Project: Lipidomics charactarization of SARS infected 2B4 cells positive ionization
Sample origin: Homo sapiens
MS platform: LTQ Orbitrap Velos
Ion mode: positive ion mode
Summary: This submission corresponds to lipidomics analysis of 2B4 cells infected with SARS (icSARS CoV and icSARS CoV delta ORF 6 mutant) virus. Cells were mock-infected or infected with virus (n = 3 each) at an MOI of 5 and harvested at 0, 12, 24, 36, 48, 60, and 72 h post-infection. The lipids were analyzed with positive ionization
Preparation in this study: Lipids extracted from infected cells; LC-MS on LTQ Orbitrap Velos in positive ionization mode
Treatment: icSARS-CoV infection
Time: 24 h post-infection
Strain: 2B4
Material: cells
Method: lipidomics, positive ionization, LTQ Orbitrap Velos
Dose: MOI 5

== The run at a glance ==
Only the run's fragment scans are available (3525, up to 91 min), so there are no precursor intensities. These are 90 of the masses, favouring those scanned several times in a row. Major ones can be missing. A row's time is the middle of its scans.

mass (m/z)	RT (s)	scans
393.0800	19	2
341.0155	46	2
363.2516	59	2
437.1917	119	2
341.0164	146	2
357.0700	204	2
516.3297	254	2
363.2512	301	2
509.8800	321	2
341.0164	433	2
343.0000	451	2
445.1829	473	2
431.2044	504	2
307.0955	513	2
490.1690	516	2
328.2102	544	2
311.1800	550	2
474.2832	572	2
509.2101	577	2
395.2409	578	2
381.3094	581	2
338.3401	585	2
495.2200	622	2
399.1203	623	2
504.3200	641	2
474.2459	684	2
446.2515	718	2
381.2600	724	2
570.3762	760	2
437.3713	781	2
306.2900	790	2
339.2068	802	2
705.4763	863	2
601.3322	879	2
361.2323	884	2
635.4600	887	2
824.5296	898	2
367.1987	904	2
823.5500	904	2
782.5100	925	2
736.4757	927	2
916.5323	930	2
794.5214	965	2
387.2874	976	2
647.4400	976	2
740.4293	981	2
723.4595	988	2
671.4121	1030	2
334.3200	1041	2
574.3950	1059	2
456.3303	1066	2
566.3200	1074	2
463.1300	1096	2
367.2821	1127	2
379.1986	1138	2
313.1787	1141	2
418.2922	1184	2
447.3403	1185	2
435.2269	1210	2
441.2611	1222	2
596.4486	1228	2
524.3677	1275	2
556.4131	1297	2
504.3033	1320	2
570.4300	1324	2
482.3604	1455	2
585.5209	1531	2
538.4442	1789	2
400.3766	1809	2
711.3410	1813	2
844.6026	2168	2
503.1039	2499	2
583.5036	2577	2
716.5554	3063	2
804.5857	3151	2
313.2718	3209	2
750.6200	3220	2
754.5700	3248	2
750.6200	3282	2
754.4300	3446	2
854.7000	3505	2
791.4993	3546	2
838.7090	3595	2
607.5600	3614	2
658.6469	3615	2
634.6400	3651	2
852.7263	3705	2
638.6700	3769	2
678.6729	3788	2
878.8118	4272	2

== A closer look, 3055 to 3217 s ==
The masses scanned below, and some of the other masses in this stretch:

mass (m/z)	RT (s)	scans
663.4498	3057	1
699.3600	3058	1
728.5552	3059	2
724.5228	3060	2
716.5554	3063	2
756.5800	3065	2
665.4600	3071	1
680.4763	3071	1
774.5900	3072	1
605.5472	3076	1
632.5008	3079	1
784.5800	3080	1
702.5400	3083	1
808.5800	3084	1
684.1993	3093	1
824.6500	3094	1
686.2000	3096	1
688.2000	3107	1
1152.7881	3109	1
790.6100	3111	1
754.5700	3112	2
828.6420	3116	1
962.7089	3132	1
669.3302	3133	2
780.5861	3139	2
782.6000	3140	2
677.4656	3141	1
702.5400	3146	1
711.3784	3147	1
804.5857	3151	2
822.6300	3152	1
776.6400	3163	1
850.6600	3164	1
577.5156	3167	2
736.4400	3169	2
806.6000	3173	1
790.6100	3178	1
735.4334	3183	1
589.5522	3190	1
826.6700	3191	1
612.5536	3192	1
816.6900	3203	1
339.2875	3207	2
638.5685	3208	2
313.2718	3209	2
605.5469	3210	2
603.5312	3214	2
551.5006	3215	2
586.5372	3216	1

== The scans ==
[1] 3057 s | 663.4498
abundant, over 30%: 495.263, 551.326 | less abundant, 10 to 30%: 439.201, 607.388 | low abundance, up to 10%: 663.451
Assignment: [M+H]+ of C42H63O4P; probably Tris(2,4-di-tert-butylphenyl)phosphate, CC(C)(C)c1ccc(OP(=O)(Oc2ccc(C(C)(C)C)cc2C(C)(C)C)Oc2ccc(C(C)(C)C)cc2C(C)(C)C)c(C(C)(C)C)c1 or a near isomer. Confidence 0.75. Likely class: Organic phosphoric acids and derivatives.
Structure candidates for C42H63O4P [M+H]+, most likely first:
40% Tris(2,4-di-tert-butylphenyl)phosphate, CC(C)(C)c1ccc(OP(=O)(Oc2ccc(C(C)(C)C)cc2C(C)(C)C)Oc2ccc(C(C)(C)C)cc2C(C)(C)C)c(C(C)(C)C)c1
4% tris(3,5-ditert-butylphenyl) phosphate, CC(C)(C)c1cc(OP(=O)(Oc2cc(C(C)(C)C)cc(C(C)(C)C)c2)Oc2cc(C(C)(C)C)cc(C(C)(C)C)c2)cc(C(C)(C)C)c1
56% none of these
Assigned peaks:
663.451 = C42H64O4P+ (precursor)
607.388 = C38H56O4P+ (loss of C4H8)
551.326 = C34H48O4P+
495.263 = C30H40O4P+
439.201 = C26H32O4P+

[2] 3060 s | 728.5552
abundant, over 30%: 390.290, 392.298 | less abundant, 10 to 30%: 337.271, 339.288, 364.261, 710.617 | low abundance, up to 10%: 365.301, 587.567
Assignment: Ion formula C41H79NO7P+; adduct and structure open. Confidence 0.99. Likely class: Glycerophospholipids.
Assigned peaks:
364.261 = C25H34NO+
339.288 = C21H39O3+
337.271 = C21H37O3+

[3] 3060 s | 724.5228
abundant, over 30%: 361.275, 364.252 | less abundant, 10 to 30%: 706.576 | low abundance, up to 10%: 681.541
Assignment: Tentative composition C41H75NO7P+. Confidence 0.83. Likely class: Glycerophospholipids.
Assigned peaks:
361.275 = C26H35N+•

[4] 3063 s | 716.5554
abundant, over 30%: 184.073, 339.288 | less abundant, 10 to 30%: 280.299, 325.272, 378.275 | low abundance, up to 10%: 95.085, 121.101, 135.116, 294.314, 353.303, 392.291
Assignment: Level 3: PC O-32:2 | C40H78NO7P | [M+H]+.
Assigned peaks:
392.291 = C20H43NO4P+
378.275 = C19H41NO4P+
353.303 = C22H41O3+
339.288 = C21H39O3+
325.272 = C20H37O3+
280.299 = C19H38N+
184.073 = C5H15NO4P+
135.116 = C10H15+

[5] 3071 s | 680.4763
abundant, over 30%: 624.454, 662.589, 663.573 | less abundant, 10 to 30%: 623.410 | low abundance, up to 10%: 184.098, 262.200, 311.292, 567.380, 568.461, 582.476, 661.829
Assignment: Tentative composition C42H67NO4P+. Another ion of the same compound would help confirm this.

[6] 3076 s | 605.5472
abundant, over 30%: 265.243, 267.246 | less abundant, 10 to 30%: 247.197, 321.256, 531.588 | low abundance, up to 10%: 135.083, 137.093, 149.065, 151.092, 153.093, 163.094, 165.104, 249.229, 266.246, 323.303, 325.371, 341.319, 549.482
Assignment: Ion formula C39H73O4+; adduct and structure open. This scan alone may not settle the call.

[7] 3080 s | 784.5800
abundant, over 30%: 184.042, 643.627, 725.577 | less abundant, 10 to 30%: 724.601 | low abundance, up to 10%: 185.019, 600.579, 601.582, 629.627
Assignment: Tentative composition C44H83NO8P+. This scan alone may not settle the call. Confidence 0.70.

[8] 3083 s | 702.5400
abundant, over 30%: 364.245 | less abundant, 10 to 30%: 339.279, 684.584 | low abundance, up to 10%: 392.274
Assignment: Ranked ion formulas (unconfirmed): C39H77NO7P+ 0.66. The first would be C39H76NO7P as [M+H]+.

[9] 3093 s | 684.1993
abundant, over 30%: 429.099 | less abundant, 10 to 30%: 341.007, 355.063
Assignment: Reads as siloxane background ion. This scan alone may not settle the call. Confidence 0.93.

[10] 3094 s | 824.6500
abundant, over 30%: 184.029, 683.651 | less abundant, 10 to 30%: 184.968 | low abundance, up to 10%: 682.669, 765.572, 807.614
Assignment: Tentative composition C48H91NO7P+. This scan alone may not settle the call.

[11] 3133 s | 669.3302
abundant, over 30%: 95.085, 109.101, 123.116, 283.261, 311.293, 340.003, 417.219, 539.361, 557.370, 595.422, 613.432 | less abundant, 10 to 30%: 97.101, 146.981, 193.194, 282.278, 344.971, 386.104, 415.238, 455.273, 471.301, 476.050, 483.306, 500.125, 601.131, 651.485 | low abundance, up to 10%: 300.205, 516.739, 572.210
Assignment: Fragments with one fitting formula: 123.116 C9H15+, 109.101 C8H13+, 97.101 C7H13+, 95.085 C7H11+.

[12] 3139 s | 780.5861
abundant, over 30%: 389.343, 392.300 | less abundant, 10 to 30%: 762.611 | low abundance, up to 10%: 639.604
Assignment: Tentative composition C45H83NO7P+. This scan alone may not settle the call.

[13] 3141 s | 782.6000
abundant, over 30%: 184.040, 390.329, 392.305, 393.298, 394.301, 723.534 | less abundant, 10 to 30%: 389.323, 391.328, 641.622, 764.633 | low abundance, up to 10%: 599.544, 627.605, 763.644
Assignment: Tentative composition C45H85NO7P+. This scan alone may not settle the call.

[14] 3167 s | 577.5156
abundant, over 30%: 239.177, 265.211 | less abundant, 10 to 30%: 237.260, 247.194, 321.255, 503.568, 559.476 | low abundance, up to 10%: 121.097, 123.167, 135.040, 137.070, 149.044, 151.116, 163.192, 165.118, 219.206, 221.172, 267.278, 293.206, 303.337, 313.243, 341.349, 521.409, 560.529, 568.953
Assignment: Tentative composition C37H69O4+. This scan alone may not settle the call.

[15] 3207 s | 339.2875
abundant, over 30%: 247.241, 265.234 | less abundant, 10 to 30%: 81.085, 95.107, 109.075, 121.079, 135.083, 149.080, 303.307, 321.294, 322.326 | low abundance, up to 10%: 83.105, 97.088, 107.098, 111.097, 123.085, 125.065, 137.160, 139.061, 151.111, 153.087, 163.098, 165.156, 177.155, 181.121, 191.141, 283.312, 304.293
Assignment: Ion formula C21H39O3+; adduct and structure open. This scan alone may not settle the call. Much of the strong signal is not assigned to this ion.

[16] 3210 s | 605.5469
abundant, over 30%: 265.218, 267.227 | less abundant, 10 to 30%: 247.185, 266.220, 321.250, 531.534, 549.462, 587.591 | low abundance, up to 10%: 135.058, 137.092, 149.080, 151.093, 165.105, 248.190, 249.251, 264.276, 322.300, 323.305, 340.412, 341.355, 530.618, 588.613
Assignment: Ion formula C39H73O4+; adduct and structure open. This scan alone may not settle the call.

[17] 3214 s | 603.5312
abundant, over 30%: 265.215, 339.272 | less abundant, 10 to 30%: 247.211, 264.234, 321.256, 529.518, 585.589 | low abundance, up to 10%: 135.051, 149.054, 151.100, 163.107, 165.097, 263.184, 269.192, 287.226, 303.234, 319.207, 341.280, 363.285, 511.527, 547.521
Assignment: Tentative composition C39H71O4+.

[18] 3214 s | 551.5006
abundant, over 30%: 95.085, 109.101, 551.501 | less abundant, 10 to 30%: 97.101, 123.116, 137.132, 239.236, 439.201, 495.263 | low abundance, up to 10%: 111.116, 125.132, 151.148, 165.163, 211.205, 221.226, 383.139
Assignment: Ion formula C35H67O4+; adduct and structure open. Confidence 1.00. Likely class: Glycerolipids.
Assigned peaks:
551.501 = C35H67O4+ (precursor)
239.236 = C16H31O+
221.226 = C16H29+
165.163 = C12H21+
151.148 = C11H19+
137.132 = C10H17+
125.132 = C9H17+
123.116 = C9H15+
111.116 = C8H15+
109.101 = C8H13+
97.101 = C7H13+
95.085 = C7H11+

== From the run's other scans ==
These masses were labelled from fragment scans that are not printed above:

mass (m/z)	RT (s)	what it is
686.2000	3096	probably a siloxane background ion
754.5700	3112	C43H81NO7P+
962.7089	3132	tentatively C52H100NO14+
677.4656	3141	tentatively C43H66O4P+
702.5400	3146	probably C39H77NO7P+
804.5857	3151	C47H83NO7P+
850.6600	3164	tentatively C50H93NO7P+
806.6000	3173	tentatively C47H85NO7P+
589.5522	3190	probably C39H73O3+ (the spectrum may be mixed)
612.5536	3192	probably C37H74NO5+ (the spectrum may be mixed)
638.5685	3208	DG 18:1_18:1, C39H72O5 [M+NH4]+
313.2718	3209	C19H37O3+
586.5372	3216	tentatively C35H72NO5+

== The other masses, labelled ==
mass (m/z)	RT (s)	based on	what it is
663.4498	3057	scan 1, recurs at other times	likely Tris(2,4-di-tert-butylphenyl)phosphate or an isomer, C42H63O4P [M+H]+, usually a lab contaminant (perhaps background, or a peak's tail)
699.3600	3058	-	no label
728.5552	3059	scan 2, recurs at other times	C41H79NO7P+ (perhaps background, or a peak's tail)
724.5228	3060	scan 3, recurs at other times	tentatively C41H75NO7P+ (perhaps background, or a peak's tail)
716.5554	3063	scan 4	PC O-32:2, C40H78NO7P [M+H]+
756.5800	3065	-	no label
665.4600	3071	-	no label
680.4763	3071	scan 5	tentatively C42H67NO4P+
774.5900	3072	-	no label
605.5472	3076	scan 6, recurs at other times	probably C39H73O4+ (perhaps background, or a peak's tail)
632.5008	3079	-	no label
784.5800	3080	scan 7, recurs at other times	tentatively C44H83NO8P+ (perhaps background, or a peak's tail)
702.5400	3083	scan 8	no label
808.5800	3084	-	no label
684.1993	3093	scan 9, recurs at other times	probably a siloxane background ion (perhaps background, or a peak's tail)
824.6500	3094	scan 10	tentatively C48H91NO7P+
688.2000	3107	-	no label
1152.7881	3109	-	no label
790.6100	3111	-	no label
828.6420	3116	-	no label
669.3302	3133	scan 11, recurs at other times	no label (perhaps background, or a peak's tail)
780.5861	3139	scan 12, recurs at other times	tentatively C45H83NO7P+ (perhaps background, or a peak's tail)
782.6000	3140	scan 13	tentatively C45H85NO7P+
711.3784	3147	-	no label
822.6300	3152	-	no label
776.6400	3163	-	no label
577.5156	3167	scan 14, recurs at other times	tentatively C37H69O4+ (perhaps background, or a peak's tail)
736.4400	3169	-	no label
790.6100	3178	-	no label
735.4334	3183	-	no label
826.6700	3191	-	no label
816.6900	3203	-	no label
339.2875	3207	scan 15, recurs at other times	probably C21H39O3+ (the spectrum may be mixed) (perhaps background, or a peak's tail)
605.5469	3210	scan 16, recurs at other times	probably C39H73O4+ (perhaps background, or a peak's tail)
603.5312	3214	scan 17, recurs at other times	tentatively C39H71O4+ (perhaps background, or a peak's tail)
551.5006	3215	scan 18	C35H67O4+